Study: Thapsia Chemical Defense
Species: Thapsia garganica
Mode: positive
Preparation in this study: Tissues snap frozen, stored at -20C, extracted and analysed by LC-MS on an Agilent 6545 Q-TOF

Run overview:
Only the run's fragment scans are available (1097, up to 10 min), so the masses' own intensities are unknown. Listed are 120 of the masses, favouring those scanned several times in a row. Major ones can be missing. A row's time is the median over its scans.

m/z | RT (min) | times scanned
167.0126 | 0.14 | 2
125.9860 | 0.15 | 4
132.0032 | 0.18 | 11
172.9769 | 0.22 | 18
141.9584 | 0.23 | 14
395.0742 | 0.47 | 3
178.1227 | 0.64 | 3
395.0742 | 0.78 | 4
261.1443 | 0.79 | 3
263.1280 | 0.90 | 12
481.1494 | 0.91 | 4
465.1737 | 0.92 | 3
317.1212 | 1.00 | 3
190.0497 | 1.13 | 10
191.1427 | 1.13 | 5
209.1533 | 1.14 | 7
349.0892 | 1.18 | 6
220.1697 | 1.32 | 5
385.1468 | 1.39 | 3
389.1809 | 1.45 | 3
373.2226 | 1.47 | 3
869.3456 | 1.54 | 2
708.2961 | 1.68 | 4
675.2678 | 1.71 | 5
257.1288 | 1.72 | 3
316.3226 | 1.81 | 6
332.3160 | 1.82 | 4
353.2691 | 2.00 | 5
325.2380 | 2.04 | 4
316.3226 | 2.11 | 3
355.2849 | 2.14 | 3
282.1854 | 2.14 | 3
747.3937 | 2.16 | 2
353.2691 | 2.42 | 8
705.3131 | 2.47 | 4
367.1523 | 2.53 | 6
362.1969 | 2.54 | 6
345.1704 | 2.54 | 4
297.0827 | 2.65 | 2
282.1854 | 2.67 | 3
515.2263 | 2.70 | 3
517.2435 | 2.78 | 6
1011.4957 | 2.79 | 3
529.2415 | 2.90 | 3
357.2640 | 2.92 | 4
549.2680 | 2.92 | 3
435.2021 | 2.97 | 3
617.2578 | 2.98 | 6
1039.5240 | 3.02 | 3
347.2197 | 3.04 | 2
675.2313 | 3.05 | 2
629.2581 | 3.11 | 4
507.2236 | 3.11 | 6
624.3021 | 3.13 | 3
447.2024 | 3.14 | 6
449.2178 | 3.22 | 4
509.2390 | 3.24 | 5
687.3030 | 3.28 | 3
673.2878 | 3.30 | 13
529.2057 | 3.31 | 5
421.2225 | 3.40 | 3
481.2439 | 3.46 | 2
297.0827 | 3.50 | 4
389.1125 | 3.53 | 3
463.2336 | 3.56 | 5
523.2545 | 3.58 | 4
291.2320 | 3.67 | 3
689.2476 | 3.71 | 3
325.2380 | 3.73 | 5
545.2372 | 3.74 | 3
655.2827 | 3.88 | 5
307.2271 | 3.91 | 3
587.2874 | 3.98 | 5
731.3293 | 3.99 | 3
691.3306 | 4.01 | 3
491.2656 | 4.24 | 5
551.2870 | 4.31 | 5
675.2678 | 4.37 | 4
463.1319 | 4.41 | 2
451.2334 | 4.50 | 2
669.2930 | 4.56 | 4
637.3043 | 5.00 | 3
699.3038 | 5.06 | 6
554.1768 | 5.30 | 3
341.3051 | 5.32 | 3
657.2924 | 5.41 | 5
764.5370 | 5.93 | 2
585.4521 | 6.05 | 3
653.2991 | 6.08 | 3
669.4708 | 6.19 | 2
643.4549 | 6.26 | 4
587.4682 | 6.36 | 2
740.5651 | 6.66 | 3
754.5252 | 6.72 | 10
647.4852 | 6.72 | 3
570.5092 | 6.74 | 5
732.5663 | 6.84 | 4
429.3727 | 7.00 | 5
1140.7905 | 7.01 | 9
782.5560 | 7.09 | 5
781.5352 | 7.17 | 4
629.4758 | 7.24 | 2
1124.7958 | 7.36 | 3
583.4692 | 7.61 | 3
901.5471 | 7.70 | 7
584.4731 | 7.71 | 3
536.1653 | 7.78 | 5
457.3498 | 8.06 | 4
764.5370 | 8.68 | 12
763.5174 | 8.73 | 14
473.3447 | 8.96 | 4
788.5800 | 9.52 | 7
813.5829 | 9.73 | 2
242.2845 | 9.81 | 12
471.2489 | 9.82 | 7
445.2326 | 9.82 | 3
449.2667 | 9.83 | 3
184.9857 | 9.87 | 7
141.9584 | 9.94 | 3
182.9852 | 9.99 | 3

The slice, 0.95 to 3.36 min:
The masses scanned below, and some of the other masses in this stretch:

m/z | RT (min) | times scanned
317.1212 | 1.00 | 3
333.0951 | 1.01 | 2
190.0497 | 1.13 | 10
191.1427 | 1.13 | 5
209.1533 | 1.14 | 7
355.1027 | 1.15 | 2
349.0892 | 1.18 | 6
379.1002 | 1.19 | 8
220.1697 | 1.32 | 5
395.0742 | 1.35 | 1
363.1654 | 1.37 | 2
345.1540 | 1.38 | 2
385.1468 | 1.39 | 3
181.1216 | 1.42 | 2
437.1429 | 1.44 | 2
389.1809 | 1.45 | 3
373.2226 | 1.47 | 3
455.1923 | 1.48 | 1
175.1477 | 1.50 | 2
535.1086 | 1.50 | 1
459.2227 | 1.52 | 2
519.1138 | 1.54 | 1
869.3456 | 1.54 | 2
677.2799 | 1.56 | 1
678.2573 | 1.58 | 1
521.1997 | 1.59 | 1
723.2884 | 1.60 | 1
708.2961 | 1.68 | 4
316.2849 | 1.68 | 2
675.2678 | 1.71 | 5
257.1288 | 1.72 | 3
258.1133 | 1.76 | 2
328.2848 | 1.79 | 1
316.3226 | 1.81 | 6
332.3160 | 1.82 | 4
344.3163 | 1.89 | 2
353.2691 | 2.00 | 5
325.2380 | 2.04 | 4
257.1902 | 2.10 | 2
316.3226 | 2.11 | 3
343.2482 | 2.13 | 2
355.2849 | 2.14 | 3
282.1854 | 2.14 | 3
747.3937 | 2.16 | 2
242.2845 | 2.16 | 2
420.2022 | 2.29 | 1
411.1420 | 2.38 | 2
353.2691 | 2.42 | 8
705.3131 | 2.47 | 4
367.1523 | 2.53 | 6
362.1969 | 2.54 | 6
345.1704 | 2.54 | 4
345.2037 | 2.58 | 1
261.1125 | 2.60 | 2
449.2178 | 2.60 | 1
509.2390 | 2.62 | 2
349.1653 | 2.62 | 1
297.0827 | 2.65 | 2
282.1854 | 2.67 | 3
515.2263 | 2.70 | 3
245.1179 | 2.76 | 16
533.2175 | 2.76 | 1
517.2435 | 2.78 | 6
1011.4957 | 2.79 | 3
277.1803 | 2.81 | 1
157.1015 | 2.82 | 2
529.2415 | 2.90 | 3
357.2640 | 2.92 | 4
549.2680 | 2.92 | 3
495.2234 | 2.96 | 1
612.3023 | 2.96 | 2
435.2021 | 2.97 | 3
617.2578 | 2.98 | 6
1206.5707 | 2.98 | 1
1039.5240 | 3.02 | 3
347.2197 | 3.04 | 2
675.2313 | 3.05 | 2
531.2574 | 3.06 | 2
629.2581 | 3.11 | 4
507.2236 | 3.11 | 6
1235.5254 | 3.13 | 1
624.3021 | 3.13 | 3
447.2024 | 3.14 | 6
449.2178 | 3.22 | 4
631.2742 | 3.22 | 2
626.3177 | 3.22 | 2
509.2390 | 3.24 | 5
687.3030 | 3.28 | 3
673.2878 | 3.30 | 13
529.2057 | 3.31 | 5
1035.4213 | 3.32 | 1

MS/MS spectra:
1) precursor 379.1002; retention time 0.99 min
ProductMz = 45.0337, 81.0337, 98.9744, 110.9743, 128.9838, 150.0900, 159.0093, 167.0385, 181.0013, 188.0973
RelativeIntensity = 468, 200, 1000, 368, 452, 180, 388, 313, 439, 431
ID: Best ion formula, uncertain: C16H20NaO9+. This scan alone may not settle the call. Much of the strong signal is not assigned to this ion.

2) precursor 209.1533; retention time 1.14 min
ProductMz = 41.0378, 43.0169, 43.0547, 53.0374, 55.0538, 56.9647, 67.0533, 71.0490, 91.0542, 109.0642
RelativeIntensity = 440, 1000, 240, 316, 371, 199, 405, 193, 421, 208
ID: Likely formula C13H20O2 ([M+H]+, ion C13H21O2+). Confidence 0.87.
Assigned peaks:
109.0642 C7H9O+
91.0542 C7H7+
71.0490 C4H7O+
67.0533 C5H7+
55.0538 C4H7+
53.0374 C4H5+
43.0547 C3H7+
43.0169 C2H3O+
41.0378 C3H5+

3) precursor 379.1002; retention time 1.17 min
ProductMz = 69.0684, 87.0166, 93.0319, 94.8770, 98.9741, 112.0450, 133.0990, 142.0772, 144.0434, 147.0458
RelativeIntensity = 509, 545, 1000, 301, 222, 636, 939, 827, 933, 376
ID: Composition C16H20NaO9+; not identified further. This scan alone may not settle the call. Much of the strong signal is not assigned to this ion.

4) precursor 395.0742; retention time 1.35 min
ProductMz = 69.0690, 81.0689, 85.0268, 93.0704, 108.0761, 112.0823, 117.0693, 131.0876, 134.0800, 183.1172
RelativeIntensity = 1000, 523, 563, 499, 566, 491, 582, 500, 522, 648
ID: Small ions: 134.0800 C5H12NO3+, 117.0693 C9H9+, 93.0704 C7H9+, 69.0690 C5H9+. No formula scored well. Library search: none.

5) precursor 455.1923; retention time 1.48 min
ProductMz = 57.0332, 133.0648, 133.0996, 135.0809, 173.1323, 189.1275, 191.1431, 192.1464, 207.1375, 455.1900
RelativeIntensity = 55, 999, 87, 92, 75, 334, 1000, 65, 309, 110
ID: Best ion formula, uncertain: C22H31O10+. Confidence 0.51.
Assigned peaks:
455.1900 C22H31O10+ (precursor)
207.1375 C13H19O2+
191.1431 C13H19O+
189.1275 C13H17O+
173.1323 C13H17+
135.0809 C9H11O+
133.0996 C10H13+
133.0648 C9H9O+
57.0332 C3H5O+

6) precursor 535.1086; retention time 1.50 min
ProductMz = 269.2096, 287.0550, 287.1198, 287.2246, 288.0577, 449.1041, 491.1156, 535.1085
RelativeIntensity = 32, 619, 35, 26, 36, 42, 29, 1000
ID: Likely formula C24H22O14 ([M+H]+, ion C24H23O14+). This scan alone may not settle the call. Confidence 0.74.
Ranked candidates:
Luteolin 7-O-(6''-malonylglucoside), O=C(O)CC(=O)OCC1OC(Oc2cc(O)c3c(=O)cc(-c4ccc(O)c(O)c4)oc3c2)C(O)C(O)C1O as [M+H]+: 0.07
O=C(O)CC(=O)OCC1OC(Oc2cc3c(O)cc(O)cc3[o+]c2-c2ccc(O)c(O)c2)C(O)C(O)C1O as [M]+: 0.07
C=C(OO)C(=O)OCC1OC(Oc2cc3c(O)cc(O)cc3[o+]c2-c2ccc(O)c(O)c2)C(O)C(O)C1O as [M]+: 0.03
O=C(O)CC(=O)OCC1OC(Oc2cc(O)c3c(=O)c(O)c(-c4ccc(O)cc4)oc3c2)C(O)C(O)C1O as [M+H]+: 0.03
not listed: 0.80
Assigned peaks:
535.1085 C24H23O14+ (precursor)
491.1156 C23H23O12+ (CO2 lost)
449.1041 C21H21O11+ (C3H2O3 lost)
287.0550 C15H11O6+

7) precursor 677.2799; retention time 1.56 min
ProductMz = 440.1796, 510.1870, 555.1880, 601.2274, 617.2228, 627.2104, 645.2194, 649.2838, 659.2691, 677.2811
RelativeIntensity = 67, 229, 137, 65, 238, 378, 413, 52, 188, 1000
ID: Mass differences fit H2O to 659.2691, CO to 649.2838. No formula scored well. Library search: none.

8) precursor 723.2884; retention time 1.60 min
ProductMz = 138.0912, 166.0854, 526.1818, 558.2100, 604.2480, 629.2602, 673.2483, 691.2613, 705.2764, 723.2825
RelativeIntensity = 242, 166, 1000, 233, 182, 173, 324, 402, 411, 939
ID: Mass differences fit H2O to 705.2764, CH4O to 691.2613. Candidate ion formulas, none certain: C39H44N2NaO10+ 0.34; C41H43N2O10+ 0.16. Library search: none.

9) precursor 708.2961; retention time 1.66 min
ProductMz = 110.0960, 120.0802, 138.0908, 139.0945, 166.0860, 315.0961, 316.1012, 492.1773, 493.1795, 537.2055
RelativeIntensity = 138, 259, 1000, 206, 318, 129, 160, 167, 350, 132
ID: Small ions: 120.0802 C8H10N+, 110.0960 C7H12N+. Commonly read as 120.0802 (phenylalanine immonium), though other structures fit. No formula scored well. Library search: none.

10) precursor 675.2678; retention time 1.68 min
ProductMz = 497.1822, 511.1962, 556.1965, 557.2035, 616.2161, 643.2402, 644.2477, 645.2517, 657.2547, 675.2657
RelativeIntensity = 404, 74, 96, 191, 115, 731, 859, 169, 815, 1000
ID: Mass differences fit H2O to 657.2547, CH4O to 643.2402. No formula scored well. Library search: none.

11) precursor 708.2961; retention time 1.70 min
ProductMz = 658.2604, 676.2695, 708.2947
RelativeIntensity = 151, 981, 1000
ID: Mass differences fit CH4O to 676.2695. Candidate ion formulas, none certain: C33H46N3O14+ 0.28. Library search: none.

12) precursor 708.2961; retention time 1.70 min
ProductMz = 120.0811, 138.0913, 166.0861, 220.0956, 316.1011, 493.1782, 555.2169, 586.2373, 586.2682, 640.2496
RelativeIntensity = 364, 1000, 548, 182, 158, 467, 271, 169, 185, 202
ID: Small ions: 120.0811 C8H10N+. Commonly read as 120.0811 (phenylalanine immonium), though other structures fit. No formula scored well. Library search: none.

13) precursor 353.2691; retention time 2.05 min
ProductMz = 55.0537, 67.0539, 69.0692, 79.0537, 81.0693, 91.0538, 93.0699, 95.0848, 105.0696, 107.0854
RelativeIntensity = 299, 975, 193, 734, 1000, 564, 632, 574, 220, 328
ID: Probably MG 18:3, C21H36O4, as [M+H]+. Confidence 0.78.
Assigned peaks:
107.0854 C8H11+
105.0696 C8H9+
95.0848 C7H11+
93.0699 C7H9+
91.0538 C7H7+
81.0693 C6H9+
79.0537 C6H7+
69.0692 C5H9+
67.0539 C5H7+
55.0537 C4H7+

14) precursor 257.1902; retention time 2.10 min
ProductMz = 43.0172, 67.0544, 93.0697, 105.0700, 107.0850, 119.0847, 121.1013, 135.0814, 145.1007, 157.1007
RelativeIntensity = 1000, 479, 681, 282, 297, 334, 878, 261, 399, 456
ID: Best ion formula, uncertain: C18H25O+. Confidence 0.86.
Ranked candidates for C18H26O2 [M+H-H2O]+:
Nandrolone, CC12CCC3C4CCC(=O)C=C4CCC3C1CCC2O: 0.10
not listed: 0.90
Assigned peaks:
157.1007 C12H13+
145.1007 C11H13+
121.1013 C9H13+
119.0847 C9H11+
107.0850 C8H11+
105.0700 C8H9+
93.0697 C7H9+
67.0544 C5H7+
43.0172 C2H3O+

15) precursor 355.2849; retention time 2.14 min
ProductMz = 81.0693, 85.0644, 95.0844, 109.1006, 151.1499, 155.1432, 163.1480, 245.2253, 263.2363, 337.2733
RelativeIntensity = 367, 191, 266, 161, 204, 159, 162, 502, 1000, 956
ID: Level 3: C21H38O4 | [M+H]+ | MG 18:2 or isomer.
Assigned peaks:
337.2733 C21H37O3+ (H2O lost)
263.2363 C18H31O+ (C3H8O3 lost)
245.2253 C18H29+
163.1480 C12H19+
155.1432 C10H19O+
109.1006 C8H13+
95.0844 C7H11+
81.0693 C6H9+

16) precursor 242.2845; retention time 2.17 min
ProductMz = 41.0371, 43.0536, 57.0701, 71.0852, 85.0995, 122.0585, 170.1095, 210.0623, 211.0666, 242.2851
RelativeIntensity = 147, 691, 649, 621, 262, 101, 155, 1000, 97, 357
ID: Composition C16H36N+; not identified further. Confidence 1.00.
Assigned peaks:
242.2851 C16H36N+ (precursor)
71.0852 C5H11+
57.0701 C4H9+
43.0536 C3H7+

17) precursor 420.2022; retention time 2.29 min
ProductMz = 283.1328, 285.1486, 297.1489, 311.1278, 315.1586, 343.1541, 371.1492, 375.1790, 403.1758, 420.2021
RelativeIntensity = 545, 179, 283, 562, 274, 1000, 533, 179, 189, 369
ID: Likely formula C22H26O7 ([M+NH4]+, ion C22H30NO7+). Confidence 0.96.
Ranked candidates for C22H26O7 [M+NH4]+:
C=C1CC23CC1CCC2C12OC(=O)C(C)(C4OC4C1OC(C)=O)C2C3C(=O)OC: 0.08
C=CC1(C)CCC2C(C)(COC(C)=O)C3C=C4C=C(OC)OC(=O)C1C42OC3=O: 0.07
not listed: 0.85
Assigned peaks:
420.2021 C22H30NO7+ (precursor)
403.1758 C22H27O7+ (NH3 lost)
375.1790 C21H27O6+ (CH3NO lost)
371.1492 C21H23O6+
343.1541 C20H23O5+ (C2H7NO2 lost)
315.1586 C19H23O4+
311.1278 C19H19O4+
297.1489 C19H21O3+
285.1486 C18H21O3+
283.1328 C18H19O3+

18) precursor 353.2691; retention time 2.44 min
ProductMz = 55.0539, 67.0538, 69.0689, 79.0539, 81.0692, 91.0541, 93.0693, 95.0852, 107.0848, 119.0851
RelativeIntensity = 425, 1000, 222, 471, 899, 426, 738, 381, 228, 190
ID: Composition C21H37O4+; not identified further. Confidence 1.00.
Assigned peaks:
119.0851 C9H11+
107.0848 C8H11+
95.0852 C7H11+
93.0693 C7H9+
91.0541 C7H7+
81.0692 C6H9+
79.0539 C6H7+
69.0689 C5H9+
67.0538 C5H7+
55.0539 C4H7+

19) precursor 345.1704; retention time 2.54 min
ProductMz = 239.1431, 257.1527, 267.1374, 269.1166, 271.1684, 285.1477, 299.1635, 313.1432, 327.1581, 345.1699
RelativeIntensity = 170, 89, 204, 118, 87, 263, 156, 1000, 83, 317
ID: Best ion formula, uncertain: C20H25O5+. Confidence 0.80.
Assigned peaks:
345.1699 C20H25O5+ (precursor)
327.1581 C20H23O4+ (H2O lost)
313.1432 C19H21O4+ (CH4O lost)
299.1635 C19H23O3+ (CH2O2 lost)
285.1477 C18H21O3+ (C2H4O2 lost)
271.1684 C18H23O2+ (C2H2O3 lost)
269.1166 C17H17O3+ (C3H8O2 lost)
267.1374 C18H19O2+ (C2H6O3 lost)
257.1527 C17H21O2+ (C3H4O3 lost)
239.1431 C17H19O+

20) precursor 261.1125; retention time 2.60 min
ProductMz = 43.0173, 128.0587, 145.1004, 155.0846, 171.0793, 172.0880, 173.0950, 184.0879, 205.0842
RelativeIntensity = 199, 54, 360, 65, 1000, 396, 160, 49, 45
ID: Composition C15H17O4+; not identified further. May be an in-source fragment. Confidence 1.00.
Assigned peaks:
205.0842 C12H13O3+ (C3H4O lost)
173.0950 C12H13O+ (C3H4O3 lost)
172.0880 C12H12O+•
171.0793 C12H11O+ (C3H6O3 lost)
155.0846 C12H11+
145.1004 C11H13+
43.0173 C2H3O+

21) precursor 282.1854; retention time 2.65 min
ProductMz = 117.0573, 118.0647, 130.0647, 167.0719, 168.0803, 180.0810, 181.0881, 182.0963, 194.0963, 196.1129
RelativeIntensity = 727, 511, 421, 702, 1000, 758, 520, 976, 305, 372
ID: Composition C19H24NO+; not identified further. Confidence 0.99.
Assigned peaks:
196.1129 C14H14N+ (C5H10O lost)
194.0963 C14H12N+ (C5H12O lost)
182.0963 C13H12N+
181.0881 C13H11N+•
180.0810 C13H10N+
168.0803 C12H10N+
167.0719 C12H9N+•
130.0647 C9H8N+
118.0647 C8H8N+
117.0573 C8H7N+•

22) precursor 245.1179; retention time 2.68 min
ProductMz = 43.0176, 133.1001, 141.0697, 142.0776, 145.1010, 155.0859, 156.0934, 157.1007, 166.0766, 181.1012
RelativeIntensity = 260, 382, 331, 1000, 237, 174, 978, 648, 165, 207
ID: Composition C15H17O3+; not identified further. Confidence 1.00.
Assigned peaks:
181.1012 C14H13+ (CH2O2 + H2O lost)
166.0766 C13H10+•
157.1007 C12H13+ (C3H4O3 lost)
156.0934 C12H12+•
155.0859 C12H11+ (C3H6O3 lost)
145.1010 C11H13+
142.0776 C11H10+•
141.0697 C11H9+
133.1001 C10H13+
43.0176 C2H3O+

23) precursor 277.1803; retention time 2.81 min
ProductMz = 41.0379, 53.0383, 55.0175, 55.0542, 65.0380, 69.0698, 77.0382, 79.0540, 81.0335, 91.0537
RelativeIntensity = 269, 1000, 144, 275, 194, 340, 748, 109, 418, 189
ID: Likely formula C17H24O3 ([M+H]+, ion C17H25O3+). Confidence 0.96.
Assigned peaks:
91.0537 C7H7+
81.0335 C5H5O+
79.0540 C6H7+
77.0382 C6H5+
69.0698 C5H9+
65.0380 C5H5+
55.0542 C4H7+
55.0175 C3H3O+
53.0383 C4H5+
41.0379 C3H5+

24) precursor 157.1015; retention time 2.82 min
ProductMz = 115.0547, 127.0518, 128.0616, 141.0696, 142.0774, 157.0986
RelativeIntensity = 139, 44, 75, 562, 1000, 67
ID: Composition C12H13+; not identified further. Confidence 1.00.
Assigned peaks:
142.0774 C11H10+•
141.0696 C11H9+ (CH4 lost)
115.0547 C9H7+ (C3H6 lost)

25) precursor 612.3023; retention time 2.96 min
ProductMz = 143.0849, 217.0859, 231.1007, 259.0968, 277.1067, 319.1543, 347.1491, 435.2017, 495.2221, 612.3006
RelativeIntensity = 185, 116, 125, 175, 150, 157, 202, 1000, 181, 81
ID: Likely CC=C(C)C(=O)OC1C(C)=C2C(C1OC(=O)CCC)C(C)(OC(C)=O)CC(OC(=O)CCC)C1(O)C2OC(=O)C1(C)O (C30H42O12, [M+NH4]+). Confidence 0.72.
Ranked candidates for C30H42O12 [M+NH4]+:
CC=C(C)C(=O)OC1C(C)=C2C(C1OC(=O)CCC)C(C)(OC(C)=O)CC(OC(=O)CCC)C1(O)C2OC(=O)C1(C)O: 0.72
not listed: 0.28
Assigned peaks:
612.3006 C30H46NO12+ (precursor)
495.2221 C25H35O10+
435.2017 C23H31O8+
347.1491 C19H23O6+
319.1543 C18H23O5+
277.1067 C15H17O5+
259.0968 C15H15O4+
231.1007 C14H15O3+
217.0859 C13H13O3+
143.0849 C11H11+

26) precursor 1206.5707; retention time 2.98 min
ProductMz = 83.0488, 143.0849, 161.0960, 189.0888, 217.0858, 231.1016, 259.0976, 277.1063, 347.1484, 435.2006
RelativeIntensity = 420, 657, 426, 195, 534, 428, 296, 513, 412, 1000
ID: [2M+NH4]+ of C30H42O12; best candidate, uncertain: CC=C(C)C(=O)OC1C(C)=C2C(C1OC(=O)CCC)C(C)(OC(C)=O)CC(OC(=O)CCC)C1(O)C2OC(=O)C1(C)O. Another ion of the same compound would help confirm this. Confidence 0.65.
Assigned peaks:
435.2006 C23H31O8+
347.1484 C19H23O6+
277.1063 C15H17O5+
259.0976 C15H15O4+
231.1016 C14H15O3+
217.0858 C13H13O3+
161.0960 C11H13O+
143.0849 C11H11+
83.0488 C5H7O+

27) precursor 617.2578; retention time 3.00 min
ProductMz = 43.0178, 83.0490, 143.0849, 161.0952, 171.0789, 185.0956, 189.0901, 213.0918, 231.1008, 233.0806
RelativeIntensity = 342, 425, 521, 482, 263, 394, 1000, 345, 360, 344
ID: Appears at about the same time as scan 25, and the two masses fit one molecule, C30H42O12, as [M+NH4]+ there and [M+Na]+ here. [M+Na]+ of C30H42O12; best candidate, uncertain: CC=C(C)C(=O)OC1C(C)=C2C(C1OC(=O)CCC)C(C)(OC(C)=O)CC(OC(=O)CCC)C1(O)C2OC(=O)C1(C)O. This scan alone may not settle the call. Confidence 0.66.
Ranked candidates for C30H42O12 [M+Na]+:
CC=C(C)C(=O)OC1C(C)=C2C(C1OC(=O)CCC)C(C)(OC(C)=O)CC(OC(=O)CCC)C1(O)C2OC(=O)C1(C)O: 0.66
not listed: 0.34
Assigned peaks:
233.0806 C13H13O4+
231.1008 C14H15O3+
213.0918 C14H13O2+
189.0901 C12H13O2+
185.0956 C13H13O+
171.0789 C12H11O+
161.0952 C11H13O+
143.0849 C11H11+
83.0490 C5H7O+
43.0178 C2H3O+

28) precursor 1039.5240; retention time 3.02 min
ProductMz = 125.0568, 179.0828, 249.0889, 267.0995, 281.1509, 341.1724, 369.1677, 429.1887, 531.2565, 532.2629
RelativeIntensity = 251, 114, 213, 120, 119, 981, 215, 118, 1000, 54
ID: Composition C54H80NaO18+; not identified further. Confidence 0.93.
Assigned peaks:
125.0568 C5H10NaO2+

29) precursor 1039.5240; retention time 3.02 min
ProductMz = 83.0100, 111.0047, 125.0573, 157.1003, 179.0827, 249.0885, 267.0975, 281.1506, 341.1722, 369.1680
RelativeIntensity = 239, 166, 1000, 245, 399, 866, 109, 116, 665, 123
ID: Best ion formula, uncertain: C54H80NaO18+. Confidence 0.71.
Assigned peaks:
281.1506 C17H22NaO2+
267.0975 C15H16NaO3+
157.1003 C12H13+
125.0573 C5H10NaO2+
111.0047 C3H4NaO3+
83.0100 C2H4NaO2+

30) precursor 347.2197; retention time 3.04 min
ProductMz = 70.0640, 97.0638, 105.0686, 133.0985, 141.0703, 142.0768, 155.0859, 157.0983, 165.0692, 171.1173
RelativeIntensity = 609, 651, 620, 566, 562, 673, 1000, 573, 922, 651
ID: Small ions: 171.1173 C13H15+, 155.0859 C12H11+, 141.0703 C11H9+, 70.0640 C4H8N+. Commonly read as 70.0640 (proline immonium), though other structures fit. No formula scored well. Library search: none.

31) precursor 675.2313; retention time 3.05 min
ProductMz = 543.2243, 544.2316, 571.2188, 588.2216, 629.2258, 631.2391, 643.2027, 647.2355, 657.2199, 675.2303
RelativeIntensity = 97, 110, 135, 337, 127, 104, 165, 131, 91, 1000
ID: Mass differences fit CO to 647.2355, CH4O to 643.2027, CO2 to 631.2391, CH2O2 to 629.2258. Candidate ion formulas, none certain: C33H39O15+ 0.71. Top candidate: [M+H]+ of C33H38O15. Assuming C33H39O15+: fragments: 657.2199 C33H37O14+, 647.2355 C32H39O14+, 643.2027 C32H35O14+, 631.2391 C32H39O13+, 629.2258 C32H37O13+, 571.2188 C30H35O11+, 543.2243 C29H35O10+. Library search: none.

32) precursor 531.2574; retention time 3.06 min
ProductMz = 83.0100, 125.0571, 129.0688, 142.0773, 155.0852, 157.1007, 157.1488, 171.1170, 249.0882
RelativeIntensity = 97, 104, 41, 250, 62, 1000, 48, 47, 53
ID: Likely formula C27H40O9 ([M+Na]+, ion C27H40NaO9+). Another ion of the same compound would help confirm this. Confidence 0.82.
Assigned peaks:
249.0882 C15H14NaO2+
171.1170 C13H15+
157.1007 C12H13+
155.0852 C12H11+
142.0773 C11H10+•
129.0688 C10H9+
125.0571 C5H10NaO2+
83.0100 C2H4NaO2+

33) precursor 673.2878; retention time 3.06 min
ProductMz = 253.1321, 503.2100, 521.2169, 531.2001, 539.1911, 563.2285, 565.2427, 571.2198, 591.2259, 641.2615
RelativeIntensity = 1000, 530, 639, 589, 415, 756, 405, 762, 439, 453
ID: Likely formula C36H40N4O9 ([M+H]+, ion C36H41N4O9+). This scan alone may not settle the call. Confidence 0.91.
Assigned peaks:
641.2615 C35H37N4O8+ (CH4O lost)
591.2259 C34H31N4O6+
571.2198 C31H31N4O7+
531.2001 C31H31O8+
503.2100 C24H31N4O8+
253.1321 C16H17N2O+

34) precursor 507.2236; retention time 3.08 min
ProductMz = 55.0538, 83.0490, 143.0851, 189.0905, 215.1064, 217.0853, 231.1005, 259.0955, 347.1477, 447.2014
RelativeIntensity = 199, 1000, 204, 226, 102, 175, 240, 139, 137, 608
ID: Best ion formula, uncertain: C26H35O10+. Confidence 0.64.
Assigned peaks:
447.2014 C24H31O8+ (C2H4O2 lost)
347.1477 C19H23O6+
259.0955 C15H15O4+
231.1005 C14H15O3+
217.0853 C13H13O3+
215.1064 C14H15O2+
189.0905 C12H13O2+
143.0851 C11H11+
83.0490 C5H7O+
55.0538 C4H7+

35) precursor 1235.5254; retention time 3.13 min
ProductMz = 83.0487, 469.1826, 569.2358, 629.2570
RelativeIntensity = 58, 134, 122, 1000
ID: Best ion formula, uncertain: C62H84NaO24+. Much of the strong signal is not assigned to this ion.

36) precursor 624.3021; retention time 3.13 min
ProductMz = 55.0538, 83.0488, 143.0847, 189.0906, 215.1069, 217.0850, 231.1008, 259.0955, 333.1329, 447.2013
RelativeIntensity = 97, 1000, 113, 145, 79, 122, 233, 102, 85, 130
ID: Likely formula C31H42O12 ([M+NH4]+, ion C31H46NO12+). Confidence 0.98.
Assigned peaks:
447.2013 C24H31O8+
333.1329 C18H21O6+
259.0955 C15H15O4+
231.1008 C14H15O3+
217.0850 C13H13O3+
215.1069 C14H15O2+
189.0906 C12H13O2+
143.0847 C11H11+
83.0488 C5H7O+
55.0538 C4H7+

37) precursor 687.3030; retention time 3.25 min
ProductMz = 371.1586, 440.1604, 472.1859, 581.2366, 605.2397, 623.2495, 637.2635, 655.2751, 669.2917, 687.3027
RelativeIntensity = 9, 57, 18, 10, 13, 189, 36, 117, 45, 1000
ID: Likely formula C37H42N4O9 ([M+H]+, ion C37H43N4O9+). Confidence 0.95.
Assigned peaks:
687.3027 C37H43N4O9+ (precursor)
669.2917 C37H41N4O8+ (H2O lost)
655.2751 C36H39N4O8+ (CH4O lost)
637.2635 C36H37N4O7+
623.2495 C35H35N4O7+
605.2397 C35H33N4O6+
581.2366 C33H33N4O6+
472.1859 C27H26N3O5+
440.1604 C26H22N3O4+
371.1586 C20H23N2O5+

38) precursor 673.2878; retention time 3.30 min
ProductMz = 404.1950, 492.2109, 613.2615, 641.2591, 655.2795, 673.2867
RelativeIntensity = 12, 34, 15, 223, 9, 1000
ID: Likely formula C36H40N4O9 ([M+H]+, ion C36H41N4O9+). Confidence 0.97.
Assigned peaks:
673.2867 C36H41N4O9+ (precursor)
641.2591 C35H37N4O8+ (CH4O lost)
613.2615 C34H37N4O7+ (C2H4O2 lost)
492.2109 C27H30N3O6+
404.1950 C24H26N3O3+

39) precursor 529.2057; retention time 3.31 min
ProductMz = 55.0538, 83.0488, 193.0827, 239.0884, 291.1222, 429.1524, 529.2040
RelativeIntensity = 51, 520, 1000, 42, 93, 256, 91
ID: Likely Neohelmanthicin A, CC=C(C)C(=O)OC(c1cc(OC)c2c(c1)OCO2)C(C)OC(=O)C(C)(O)C(C)OC(=O)C(C)=CC (C26H34O10, [M+Na]+). Confidence 0.73.
Ranked candidates for C26H34O10 [M+Na]+:
Neohelmanthicin A, CC=C(C)C(=O)OC(c1cc(OC)c2c(c1)OCO2)C(C)OC(=O)C(C)(O)C(C)OC(=O)C(C)=CC: 0.73
CC=C(C)C(=O)OC(c1cc(OC)c2c(c1)OCO2)C(C)OC(=O)C(C)(OC(=O)C(C)=CC)C(C)O: 0.03
not listed: 0.24
Assigned peaks:
529.2040 C26H34NaO10+ (precursor)
291.1222 C16H19O5+ (piece *C(C)C(OC(=O)C(C)=CC)c1cc(OC)c2c(c1)OCO2)
239.0884 C10H16NaO5+
193.0827 C9H14NaO3+
83.0488 C5H7O+ (piece *C(=O)C(C)=CC)
55.0538 C4H7+ (piece *C(C)=CC)

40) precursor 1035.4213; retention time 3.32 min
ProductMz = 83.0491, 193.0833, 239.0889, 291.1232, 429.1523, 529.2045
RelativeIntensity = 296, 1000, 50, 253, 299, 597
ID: Appears at about the same time as scan 39, and the two masses fit one molecule, C26H34O10, as [M+Na]+ there and [2M+Na]+ here. So this ion is probably C52H68NaO20+.
Assigned peaks:
291.1232 C16H19O5+
239.0889 C10H16NaO5+
193.0833 C9H14NaO3+
83.0491 C5H7O+

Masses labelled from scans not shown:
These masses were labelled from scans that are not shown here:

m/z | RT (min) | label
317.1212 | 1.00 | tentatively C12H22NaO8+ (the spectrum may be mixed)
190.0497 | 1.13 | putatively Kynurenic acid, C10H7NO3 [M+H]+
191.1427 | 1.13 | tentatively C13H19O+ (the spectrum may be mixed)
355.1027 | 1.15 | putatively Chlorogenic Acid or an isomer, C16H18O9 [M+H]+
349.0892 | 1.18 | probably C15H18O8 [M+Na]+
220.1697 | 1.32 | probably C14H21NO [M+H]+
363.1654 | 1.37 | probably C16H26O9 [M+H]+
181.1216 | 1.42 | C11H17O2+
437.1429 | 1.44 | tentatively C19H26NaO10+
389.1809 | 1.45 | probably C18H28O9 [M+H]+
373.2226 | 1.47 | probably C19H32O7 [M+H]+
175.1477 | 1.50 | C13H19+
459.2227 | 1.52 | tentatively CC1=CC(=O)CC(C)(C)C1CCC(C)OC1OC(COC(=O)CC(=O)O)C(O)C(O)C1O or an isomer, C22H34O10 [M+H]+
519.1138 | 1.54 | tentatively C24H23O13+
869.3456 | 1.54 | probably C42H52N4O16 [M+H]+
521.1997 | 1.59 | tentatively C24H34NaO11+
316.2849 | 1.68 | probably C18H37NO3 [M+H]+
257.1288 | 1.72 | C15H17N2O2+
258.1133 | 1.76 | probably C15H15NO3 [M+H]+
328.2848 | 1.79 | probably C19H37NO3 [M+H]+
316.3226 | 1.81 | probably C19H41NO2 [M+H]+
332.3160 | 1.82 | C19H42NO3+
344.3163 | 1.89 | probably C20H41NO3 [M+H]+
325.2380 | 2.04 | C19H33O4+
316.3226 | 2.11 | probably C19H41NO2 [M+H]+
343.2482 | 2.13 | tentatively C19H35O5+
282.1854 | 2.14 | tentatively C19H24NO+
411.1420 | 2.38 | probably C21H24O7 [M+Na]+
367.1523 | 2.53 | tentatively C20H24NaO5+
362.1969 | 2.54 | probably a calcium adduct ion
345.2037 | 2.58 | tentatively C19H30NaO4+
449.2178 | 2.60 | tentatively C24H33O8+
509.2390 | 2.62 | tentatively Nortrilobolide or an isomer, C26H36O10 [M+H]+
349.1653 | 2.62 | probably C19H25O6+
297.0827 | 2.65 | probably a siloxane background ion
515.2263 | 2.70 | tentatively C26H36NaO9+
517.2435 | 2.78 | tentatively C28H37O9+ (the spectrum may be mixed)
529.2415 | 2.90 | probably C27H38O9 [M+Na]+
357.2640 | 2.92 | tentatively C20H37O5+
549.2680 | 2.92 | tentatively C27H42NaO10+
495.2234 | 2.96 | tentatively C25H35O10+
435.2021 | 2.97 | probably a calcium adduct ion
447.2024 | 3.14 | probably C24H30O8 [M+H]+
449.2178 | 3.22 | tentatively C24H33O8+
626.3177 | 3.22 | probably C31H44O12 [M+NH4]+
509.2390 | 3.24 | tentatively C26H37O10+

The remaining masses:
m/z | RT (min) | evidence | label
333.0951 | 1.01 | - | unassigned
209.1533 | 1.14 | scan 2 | probably C13H20O2 [M+H]+
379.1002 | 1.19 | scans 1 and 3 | tentatively C16H20NaO9+ (the spectrum may be mixed)
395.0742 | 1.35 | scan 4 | unassigned
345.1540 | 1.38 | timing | probably [M+H-H2O]+ of the molecule that gives 363.1654 (C16H26O9)
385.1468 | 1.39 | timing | probably [M+Na]+ of the molecule that gives 363.1654 (C16H26O9)
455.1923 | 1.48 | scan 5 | tentatively C22H31O10+
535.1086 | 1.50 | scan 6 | probably C24H22O14 [M+H]+
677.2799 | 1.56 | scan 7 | unassigned
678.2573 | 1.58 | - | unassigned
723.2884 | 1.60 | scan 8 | unassigned
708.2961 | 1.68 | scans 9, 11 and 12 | unassigned
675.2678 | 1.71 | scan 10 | unassigned
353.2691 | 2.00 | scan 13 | likely MG 18:3, C21H36O4 [M+H]+
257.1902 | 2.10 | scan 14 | tentatively C18H25O+
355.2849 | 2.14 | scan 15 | tentatively MG 18:2 or an isomer, C21H38O4 [M+H]+
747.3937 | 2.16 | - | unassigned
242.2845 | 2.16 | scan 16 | C16H36N+
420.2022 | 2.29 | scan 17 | probably C22H26O7 [M+NH4]+
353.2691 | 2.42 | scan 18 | C21H37O4+
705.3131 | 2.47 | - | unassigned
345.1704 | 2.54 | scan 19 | tentatively C20H25O5+
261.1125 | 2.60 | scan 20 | C15H17O4+
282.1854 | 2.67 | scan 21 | C19H24NO+
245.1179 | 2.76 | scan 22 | C15H17O3+
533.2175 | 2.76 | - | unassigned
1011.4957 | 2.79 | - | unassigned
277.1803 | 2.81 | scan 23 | probably C17H24O3 [M+H]+
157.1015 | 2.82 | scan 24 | C12H13+
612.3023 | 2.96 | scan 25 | likely CC=C(C)C(=O)OC1C(C)=C2C(C1OC(=O)CCC)C(C)(OC(C)=O)CC(OC(=O)CCC)C1(O)C2OC(=O)C1(C)O, C30H42O12 [M+NH4]+
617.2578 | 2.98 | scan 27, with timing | probably [M+Na]+ of the molecule that gives 612.3023 (C30H42O12)
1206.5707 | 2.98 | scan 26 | tentatively CC=C(C)C(=O)OC1C(C)=C2C(C1OC(=O)CCC)C(C)(OC(C)=O)CC(OC(=O)CCC)C1(O)C2OC(=O)C1(C)O, C30H42O12 [2M+NH4]+
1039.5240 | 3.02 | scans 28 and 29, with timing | probably [2M+Na]+ of the molecule that gives 531.2574 (C27H40O9)
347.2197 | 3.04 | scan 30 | unassigned
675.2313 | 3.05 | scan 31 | unassigned
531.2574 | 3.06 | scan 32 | probably C27H40O9 [M+Na]+
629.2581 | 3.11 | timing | probably [M+Na]+ of the molecule that gives 624.3021 (C31H42O12)
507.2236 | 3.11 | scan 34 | tentatively C26H35O10+
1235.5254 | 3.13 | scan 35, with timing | probably [2M+Na]+ of the molecule that gives 624.3021 (C31H42O12)
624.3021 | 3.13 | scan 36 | probably C31H42O12 [M+NH4]+
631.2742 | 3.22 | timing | probably [M+Na]+ of the molecule that gives 626.3177 (C31H44O12)
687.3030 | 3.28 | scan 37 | probably C37H42N4O9 [M+H]+
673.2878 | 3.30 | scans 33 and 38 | probably C36H40N4O9 [M+H]+
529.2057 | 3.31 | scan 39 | likely Neohelmanthicin A, C26H34O10 [M+Na]+
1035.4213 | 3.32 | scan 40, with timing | probably [2M+Na]+ of the molecule that gives 529.2057 (likely Neohelmanthicin A)

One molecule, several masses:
- At 1.37 min, 3 masses probably come from one molecule, C16H26O9: 363.1654 [M+H]+, 385.1468 [M+Na]+ and 345.1540 [M+H-H2O]+.
- At 2.96 min, 2 masses probably come from one molecule, likely CC=C(C)C(=O)OC1C(C)=C2C(C1OC(=O)CCC)C(C)(OC(C)=O)CC(OC(=O)CCC)C1(O)C2OC(=O)C1(C)O (C30H42O12): 612.3023 [M+NH4]+ and 617.2578 [M+Na]+.
- At 3.06 min, 2 masses probably come from one molecule, C27H40O9: 531.2574 [M+Na]+ and 1039.5240 [2M+Na]+.
- At 3.13 min, 3 masses probably come from one molecule, C31H42O12: 624.3021 [M+NH4]+, 629.2581 [M+Na]+ and 1235.5254 [2M+Na]+.
- At 3.22 min, 2 masses probably come from one molecule, C31H44O12: 626.3177 [M+NH4]+ and 631.2742 [M+Na]+.
- At 3.31 min, 2 masses probably come from one molecule, likely Neohelmanthicin A (C26H34O10): 529.2057 [M+Na]+ and 1035.4213 [2M+Na]+.